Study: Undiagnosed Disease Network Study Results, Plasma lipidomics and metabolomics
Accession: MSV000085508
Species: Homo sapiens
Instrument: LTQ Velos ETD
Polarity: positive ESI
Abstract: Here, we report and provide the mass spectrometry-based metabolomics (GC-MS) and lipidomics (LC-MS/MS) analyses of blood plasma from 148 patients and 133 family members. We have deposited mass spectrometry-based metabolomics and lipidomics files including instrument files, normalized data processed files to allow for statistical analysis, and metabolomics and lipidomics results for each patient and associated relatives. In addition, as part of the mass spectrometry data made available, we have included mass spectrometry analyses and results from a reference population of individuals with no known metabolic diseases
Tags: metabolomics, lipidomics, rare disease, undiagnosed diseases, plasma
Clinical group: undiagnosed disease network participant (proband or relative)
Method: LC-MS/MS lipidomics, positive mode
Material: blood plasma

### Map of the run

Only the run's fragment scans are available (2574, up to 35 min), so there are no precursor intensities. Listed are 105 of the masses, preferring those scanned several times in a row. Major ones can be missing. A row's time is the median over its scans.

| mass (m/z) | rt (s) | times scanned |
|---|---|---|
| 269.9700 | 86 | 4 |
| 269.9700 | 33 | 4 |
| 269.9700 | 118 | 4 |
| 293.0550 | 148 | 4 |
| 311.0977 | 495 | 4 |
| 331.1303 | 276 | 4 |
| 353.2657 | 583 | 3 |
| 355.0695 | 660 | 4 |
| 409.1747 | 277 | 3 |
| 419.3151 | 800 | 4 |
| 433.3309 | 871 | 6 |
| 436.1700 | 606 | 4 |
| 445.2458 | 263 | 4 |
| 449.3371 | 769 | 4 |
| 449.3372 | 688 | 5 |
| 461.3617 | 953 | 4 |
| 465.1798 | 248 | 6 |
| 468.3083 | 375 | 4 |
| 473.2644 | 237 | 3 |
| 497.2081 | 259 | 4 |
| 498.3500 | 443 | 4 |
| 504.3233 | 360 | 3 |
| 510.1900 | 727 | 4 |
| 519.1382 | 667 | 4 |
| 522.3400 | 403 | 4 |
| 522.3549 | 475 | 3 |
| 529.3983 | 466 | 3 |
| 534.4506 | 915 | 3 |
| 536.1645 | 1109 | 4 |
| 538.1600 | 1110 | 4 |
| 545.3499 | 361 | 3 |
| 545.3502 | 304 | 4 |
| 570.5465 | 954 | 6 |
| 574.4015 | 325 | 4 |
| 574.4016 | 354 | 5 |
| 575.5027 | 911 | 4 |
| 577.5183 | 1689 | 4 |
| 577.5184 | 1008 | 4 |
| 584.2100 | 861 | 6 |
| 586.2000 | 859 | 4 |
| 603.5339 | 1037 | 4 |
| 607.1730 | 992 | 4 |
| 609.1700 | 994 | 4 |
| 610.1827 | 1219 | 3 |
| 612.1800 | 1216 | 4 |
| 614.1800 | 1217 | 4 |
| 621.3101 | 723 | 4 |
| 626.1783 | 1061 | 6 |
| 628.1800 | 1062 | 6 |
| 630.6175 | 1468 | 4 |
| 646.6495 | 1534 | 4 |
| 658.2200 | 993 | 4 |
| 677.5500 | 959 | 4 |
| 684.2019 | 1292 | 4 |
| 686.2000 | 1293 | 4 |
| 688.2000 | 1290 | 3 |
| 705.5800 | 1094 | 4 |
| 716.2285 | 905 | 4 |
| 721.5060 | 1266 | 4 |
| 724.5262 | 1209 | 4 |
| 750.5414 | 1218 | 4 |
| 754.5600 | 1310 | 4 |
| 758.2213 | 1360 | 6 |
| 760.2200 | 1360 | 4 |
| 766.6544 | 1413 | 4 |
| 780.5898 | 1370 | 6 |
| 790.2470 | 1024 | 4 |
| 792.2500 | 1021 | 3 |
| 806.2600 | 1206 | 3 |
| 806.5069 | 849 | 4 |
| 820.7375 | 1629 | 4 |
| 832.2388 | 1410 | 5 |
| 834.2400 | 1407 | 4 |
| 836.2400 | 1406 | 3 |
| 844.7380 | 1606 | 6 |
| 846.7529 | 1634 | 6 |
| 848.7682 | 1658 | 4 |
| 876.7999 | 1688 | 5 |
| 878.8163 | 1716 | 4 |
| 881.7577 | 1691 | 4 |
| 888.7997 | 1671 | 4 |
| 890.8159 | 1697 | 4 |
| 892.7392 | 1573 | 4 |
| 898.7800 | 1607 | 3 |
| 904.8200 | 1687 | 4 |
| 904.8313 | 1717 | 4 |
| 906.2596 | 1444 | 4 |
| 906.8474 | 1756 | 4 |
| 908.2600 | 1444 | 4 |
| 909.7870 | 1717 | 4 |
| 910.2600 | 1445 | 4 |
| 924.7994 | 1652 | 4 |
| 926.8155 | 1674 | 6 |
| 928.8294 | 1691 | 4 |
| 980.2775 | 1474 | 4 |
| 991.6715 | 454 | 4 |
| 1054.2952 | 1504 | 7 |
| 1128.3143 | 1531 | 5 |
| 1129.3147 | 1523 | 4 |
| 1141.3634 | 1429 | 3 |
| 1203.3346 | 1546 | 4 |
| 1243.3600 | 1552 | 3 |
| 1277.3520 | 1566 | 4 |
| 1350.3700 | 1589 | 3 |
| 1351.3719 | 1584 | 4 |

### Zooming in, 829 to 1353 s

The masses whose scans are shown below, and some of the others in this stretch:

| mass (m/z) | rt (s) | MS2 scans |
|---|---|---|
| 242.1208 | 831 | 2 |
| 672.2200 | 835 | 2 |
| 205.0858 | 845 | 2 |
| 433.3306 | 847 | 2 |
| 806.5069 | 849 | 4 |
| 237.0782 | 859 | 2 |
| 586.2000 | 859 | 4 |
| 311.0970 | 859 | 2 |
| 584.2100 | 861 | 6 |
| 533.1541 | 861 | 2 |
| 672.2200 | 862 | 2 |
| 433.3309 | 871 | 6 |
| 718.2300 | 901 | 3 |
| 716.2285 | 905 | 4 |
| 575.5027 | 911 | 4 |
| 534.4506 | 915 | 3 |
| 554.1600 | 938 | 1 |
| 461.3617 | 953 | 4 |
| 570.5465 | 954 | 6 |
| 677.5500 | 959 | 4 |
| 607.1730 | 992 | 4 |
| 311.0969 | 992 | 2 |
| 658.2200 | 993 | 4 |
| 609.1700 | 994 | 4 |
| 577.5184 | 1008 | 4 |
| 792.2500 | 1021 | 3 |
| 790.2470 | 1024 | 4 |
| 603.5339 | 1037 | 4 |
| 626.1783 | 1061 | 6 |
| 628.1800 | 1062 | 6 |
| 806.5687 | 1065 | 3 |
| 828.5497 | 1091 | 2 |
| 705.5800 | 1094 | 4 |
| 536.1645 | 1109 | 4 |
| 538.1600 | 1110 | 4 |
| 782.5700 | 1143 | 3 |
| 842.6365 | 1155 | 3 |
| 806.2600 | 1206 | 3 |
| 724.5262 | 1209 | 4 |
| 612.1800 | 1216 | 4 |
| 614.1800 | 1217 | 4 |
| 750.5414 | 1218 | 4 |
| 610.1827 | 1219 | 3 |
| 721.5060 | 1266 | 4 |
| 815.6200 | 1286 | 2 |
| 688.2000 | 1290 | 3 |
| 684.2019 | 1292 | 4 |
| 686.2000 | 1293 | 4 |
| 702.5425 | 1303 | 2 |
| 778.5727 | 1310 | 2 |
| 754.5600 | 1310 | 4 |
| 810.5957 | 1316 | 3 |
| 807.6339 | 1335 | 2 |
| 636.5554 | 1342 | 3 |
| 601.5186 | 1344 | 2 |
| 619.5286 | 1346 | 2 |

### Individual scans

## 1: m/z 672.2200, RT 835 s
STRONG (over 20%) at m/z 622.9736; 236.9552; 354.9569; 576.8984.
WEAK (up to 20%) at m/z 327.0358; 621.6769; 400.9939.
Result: Reads as siloxane background ion. A better scan would help confirm this. (p = 0.93)

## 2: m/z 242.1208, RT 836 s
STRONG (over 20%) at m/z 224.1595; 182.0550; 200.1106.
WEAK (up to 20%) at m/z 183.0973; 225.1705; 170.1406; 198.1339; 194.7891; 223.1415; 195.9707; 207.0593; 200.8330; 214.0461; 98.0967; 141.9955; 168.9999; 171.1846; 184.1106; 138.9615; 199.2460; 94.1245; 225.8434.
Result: Tentative composition C12H20NO2S+. A better scan would help confirm this. Some main peaks are unassigned, so the spectrum may be mixed.

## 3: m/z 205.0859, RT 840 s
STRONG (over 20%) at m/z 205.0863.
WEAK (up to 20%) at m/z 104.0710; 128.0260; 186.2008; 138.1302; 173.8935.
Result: Tentative composition C12H13O3+.

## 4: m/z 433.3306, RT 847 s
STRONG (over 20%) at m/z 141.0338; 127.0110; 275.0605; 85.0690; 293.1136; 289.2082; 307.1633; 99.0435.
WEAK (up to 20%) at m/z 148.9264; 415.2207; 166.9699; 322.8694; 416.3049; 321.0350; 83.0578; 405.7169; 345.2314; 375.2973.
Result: Tentative composition C27H45O4+. Some main peaks are unassigned, so the spectrum may be mixed.

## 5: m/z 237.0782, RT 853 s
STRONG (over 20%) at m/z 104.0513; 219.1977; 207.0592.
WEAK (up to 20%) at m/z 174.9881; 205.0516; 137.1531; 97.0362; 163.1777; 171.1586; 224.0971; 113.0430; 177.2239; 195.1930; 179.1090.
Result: Tentative composition C12H14ClN2O+. A better scan would help confirm this. Some main peaks are unassigned, so the spectrum may be mixed.

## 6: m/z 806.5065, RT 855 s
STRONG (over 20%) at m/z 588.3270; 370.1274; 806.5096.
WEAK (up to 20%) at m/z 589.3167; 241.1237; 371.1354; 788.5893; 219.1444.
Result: Tentative composition C48H69N3NaO6+. A better scan would help confirm this.

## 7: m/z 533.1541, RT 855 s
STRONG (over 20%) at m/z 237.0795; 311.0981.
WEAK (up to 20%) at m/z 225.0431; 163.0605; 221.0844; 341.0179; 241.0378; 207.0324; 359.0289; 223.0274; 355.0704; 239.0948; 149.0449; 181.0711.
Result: Small ions: 163.0605 C6H11O5+. Ranked ion formulas (unconfirmed): C20H29N4O11S+ 0.49.

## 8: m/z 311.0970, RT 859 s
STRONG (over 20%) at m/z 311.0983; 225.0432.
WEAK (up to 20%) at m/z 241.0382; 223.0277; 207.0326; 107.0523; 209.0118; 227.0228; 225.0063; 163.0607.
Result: Reads as siloxane background ion. (p = 0.95)

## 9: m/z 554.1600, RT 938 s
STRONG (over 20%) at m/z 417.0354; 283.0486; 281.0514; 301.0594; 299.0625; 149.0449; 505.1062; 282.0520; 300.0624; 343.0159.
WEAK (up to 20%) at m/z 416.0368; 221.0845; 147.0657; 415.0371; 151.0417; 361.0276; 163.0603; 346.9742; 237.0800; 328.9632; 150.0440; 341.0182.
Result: Small ions: 163.0603 C6H11O5+, 149.0449 C5H9O5+, 147.0657 C6H11O4+.

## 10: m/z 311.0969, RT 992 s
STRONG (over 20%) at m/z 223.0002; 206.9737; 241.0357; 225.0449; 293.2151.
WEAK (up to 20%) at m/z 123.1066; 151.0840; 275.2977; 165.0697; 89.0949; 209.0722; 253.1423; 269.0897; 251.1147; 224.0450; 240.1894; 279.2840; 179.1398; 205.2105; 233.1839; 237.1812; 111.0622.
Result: Reads as siloxane background ion. A better scan would help confirm this. (p = 0.93)

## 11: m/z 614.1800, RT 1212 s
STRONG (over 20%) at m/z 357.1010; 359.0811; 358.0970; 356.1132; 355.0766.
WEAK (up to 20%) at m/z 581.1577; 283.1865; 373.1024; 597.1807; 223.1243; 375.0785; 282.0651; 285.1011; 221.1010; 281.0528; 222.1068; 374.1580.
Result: Ranked ion formulas (unconfirmed): C29H32N3O10S+ 0.14.

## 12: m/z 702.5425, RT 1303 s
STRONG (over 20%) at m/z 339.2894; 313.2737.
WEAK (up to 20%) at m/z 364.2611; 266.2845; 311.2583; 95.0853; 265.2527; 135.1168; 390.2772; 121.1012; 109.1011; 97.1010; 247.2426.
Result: Likely formula C39H76NO7P ([M+H]+, ion C39H77NO7P+). (p = 0.99).
Peaks:
364.2611 C18H39NO4P+
339.2894 C21H39O3+
313.2737 C19H37O3+
266.2845 C18H36N+

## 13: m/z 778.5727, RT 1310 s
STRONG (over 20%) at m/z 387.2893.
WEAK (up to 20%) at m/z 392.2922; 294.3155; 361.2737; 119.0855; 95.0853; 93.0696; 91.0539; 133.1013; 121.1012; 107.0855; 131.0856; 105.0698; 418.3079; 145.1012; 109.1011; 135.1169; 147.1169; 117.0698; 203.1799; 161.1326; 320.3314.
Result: The ion is C45H81NO7P+. (p = 1.00). Likely class: Glycerophospholipids.
Peaks:
418.3079 C22H45NO4P+
392.2922 C20H43NO4P+
387.2893 C25H39O3+
361.2737 C23H37O3+
294.3155 C20H40N+
133.1013 C10H13+
131.0856 C10H11+
121.1012 C9H13+
119.0855 C9H11+
107.0855 C8H11+
105.0698 C8H9+
95.0853 C7H11+
93.0696 C7H9+
91.0539 C7H7+

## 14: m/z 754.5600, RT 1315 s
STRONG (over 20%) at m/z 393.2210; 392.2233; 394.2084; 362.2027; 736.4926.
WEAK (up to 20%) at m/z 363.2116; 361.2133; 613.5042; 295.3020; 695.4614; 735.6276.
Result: Ranked ion formulas (unconfirmed): C39H81NO10P+ 0.19.

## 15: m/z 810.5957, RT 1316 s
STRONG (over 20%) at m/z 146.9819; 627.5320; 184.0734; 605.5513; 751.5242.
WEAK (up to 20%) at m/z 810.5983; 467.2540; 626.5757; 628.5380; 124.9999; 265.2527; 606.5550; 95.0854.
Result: The ion is C44H86NNaO8P+. A better scan would help confirm this. (p = 0.92).
Peaks:
810.5983 C44H86NNaO8P+ precursor
751.5242 C41H77NaO8P+ loss of C3H9N
627.5320 C39H72NaO4+
605.5513 C39H73O4+
467.2540 C23H41NaO6P+
146.9819 C2H5NaO4P+

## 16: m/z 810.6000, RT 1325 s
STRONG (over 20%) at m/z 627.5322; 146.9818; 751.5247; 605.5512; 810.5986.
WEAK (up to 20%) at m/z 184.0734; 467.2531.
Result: Tentative composition C44H86NNaO8P+. A better scan would help confirm this. (p = 0.87).
Peaks:
810.5986 C44H86NNaO8P+ precursor
751.5247 C41H77NaO8P+ loss of C3H9N
627.5322 C39H72NaO4+
605.5512 C39H73O4+
467.2531 C23H41NaO6P+
146.9818 C2H5NaO4P+

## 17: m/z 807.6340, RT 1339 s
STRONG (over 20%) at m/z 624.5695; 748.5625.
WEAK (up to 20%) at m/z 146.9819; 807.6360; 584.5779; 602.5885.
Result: A weak lead: SM 40:2;O2, C45H89N2O6P, [M+Na]+. (p = 0.51).
Peaks:
807.6360 C45H89N2NaO6P+ precursor
748.5625 C42H80NNaO6P+ loss of C3H9N
146.9819 C2H5NaO4P+

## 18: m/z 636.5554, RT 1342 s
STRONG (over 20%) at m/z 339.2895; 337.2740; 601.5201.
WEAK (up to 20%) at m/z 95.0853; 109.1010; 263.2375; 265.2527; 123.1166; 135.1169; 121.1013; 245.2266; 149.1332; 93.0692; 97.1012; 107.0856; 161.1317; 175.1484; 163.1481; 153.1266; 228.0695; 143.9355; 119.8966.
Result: Level 3: DG 18:1_18:2 | C39H70O5 | [M+NH4]+.
Peaks:
601.5201 C39H69O4+ loss of H2O + NH3
339.2895 C21H39O3+
337.2740 C21H37O3+
265.2527 C18H33O+
263.2375 C18H31O+
245.2266 C18H29+
135.1169 C10H15+
123.1166 C9H15+
121.1013 C9H13+
109.1010 C8H13+
95.0853 C7H11+

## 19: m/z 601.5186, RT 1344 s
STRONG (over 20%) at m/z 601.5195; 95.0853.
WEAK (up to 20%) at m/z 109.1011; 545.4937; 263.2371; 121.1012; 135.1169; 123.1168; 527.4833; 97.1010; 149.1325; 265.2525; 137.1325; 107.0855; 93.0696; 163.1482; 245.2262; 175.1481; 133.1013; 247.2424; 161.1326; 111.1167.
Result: Comes out with scan 18, and together they fit one molecule, C39H70O5, as [M+NH4]+ there and [M+H-H2O]+ here. The ion is then C39H69O4+.
Peaks:
601.5195 C39H69O4+ precursor
545.4937 C36H65O3+ loss of C3H4O
527.4833 C36H63O2+ loss of C3H6O2
265.2525 C18H33O+
263.2371 C18H31O+
247.2424 C18H31+
245.2262 C18H29+
175.1481 C13H19+
163.1482 C12H19+
161.1326 C12H17+
149.1325 C11H17+
137.1325 C10H17+
135.1169 C10H15+
133.1013 C10H13+
123.1168 C9H15+
121.1012 C9H13+
111.1167 C8H15+
109.1011 C8H13+
107.0855 C8H11+
97.1010 C7H13+
95.0853 C7H11+
93.0696 C7H9+

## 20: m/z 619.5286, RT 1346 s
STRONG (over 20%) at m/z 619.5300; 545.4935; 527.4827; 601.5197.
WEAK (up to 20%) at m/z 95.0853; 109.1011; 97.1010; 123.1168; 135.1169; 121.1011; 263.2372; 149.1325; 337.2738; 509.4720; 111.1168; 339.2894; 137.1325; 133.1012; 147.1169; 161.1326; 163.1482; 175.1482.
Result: Elutes with scan 18, and the two masses fit one molecule, C39H70O5, as [M+NH4]+ there and [M+H]+ here. So this ion is probably C39H71O5+.
Peaks:
619.5300 C39H71O5+ precursor
601.5197 C39H69O4+ loss of H2O
545.4935 C36H65O3+ loss of C3H6O2
527.4827 C36H63O2+ loss of C3H8O3
509.4720 C36H61O+
339.2894 C21H39O3+
337.2738 C21H37O3+
263.2372 C18H31O+
175.1482 C13H19+
163.1482 C12H19+
161.1326 C12H17+
149.1325 C11H17+
147.1169 C11H15+
137.1325 C10H17+
135.1169 C10H15+
133.1012 C10H13+
123.1168 C9H15+
121.1011 C9H13+
111.1168 C8H15+
109.1011 C8H13+
97.1010 C7H13+
95.0853 C7H11+

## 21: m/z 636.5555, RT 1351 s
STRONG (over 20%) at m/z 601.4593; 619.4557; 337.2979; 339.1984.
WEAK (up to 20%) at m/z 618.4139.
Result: Tentative composition C39H74NO5+. A better scan would help confirm this. Some main peaks are unassigned, so the spectrum may be mixed.

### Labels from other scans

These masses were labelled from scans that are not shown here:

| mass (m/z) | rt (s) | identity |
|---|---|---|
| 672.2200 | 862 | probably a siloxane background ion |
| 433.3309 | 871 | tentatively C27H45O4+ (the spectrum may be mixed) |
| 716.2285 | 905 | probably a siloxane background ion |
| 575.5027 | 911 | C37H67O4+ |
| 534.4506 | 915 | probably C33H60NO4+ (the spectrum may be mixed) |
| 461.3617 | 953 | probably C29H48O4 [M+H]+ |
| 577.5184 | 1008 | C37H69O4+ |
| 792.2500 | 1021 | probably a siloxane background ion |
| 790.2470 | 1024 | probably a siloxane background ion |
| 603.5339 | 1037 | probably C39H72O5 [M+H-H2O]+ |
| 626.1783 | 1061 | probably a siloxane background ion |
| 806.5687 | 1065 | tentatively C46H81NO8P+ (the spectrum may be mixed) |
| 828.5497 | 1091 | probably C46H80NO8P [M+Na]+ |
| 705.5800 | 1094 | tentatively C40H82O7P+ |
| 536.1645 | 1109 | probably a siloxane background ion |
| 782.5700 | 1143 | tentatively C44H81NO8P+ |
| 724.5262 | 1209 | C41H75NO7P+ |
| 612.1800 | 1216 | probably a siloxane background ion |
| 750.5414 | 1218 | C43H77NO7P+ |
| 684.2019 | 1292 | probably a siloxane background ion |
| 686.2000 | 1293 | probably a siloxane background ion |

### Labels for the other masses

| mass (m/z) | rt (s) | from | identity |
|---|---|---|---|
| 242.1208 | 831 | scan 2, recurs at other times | tentatively C12H20NO2S+ (the spectrum may be mixed) (perhaps background, or a peak's tail) |
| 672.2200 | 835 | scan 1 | probably a siloxane background ion |
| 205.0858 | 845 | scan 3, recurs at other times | tentatively C12H13O3+ (perhaps background, or a peak's tail) |
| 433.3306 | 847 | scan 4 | tentatively C27H45O4+ (the spectrum may be mixed) |
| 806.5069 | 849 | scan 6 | tentatively C48H69N3NaO6+ |
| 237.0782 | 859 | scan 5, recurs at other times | tentatively C12H14ClN2O+ (the spectrum may be mixed) (perhaps background, or a peak's tail) |
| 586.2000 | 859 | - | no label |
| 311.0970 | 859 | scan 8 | probably a siloxane background ion |
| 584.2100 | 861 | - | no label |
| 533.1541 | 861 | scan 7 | no label |
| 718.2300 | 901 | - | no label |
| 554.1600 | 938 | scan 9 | no label |
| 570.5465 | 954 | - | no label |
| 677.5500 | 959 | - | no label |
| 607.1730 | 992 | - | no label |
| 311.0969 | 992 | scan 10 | probably a siloxane background ion |
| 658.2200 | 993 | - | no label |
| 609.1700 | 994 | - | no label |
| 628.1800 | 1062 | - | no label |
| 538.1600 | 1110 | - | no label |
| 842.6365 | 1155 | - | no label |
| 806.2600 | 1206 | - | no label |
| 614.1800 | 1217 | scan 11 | no label |
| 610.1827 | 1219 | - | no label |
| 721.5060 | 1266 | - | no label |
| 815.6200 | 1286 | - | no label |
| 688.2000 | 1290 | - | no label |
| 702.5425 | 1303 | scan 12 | probably C39H76NO7P [M+H]+ |
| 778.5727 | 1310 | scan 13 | C45H81NO7P+ |
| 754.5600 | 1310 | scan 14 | no label |
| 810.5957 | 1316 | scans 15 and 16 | probably C44H86NNaO8P+ |
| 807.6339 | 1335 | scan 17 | tentatively SM 40:2;O2, C45H89N2O6P [M+Na]+ |
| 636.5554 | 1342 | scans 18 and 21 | DG 18:1_18:2, C39H70O5 [M+NH4]+ |
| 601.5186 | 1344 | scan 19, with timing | probably [M+H-H2O]+ of the molecule that gives 636.5554 (DG 18:1_18:2) |
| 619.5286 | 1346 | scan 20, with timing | probably [M+H]+ of the molecule that gives 636.5554 (DG 18:1_18:2) |

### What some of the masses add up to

- At 1342 s, 3 masses probably come from one molecule, DG 18:1_18:2 (C39H70O5): 636.5554 [M+NH4]+, 619.5286 [M+H]+ and 601.5186 [M+H-H2O]+.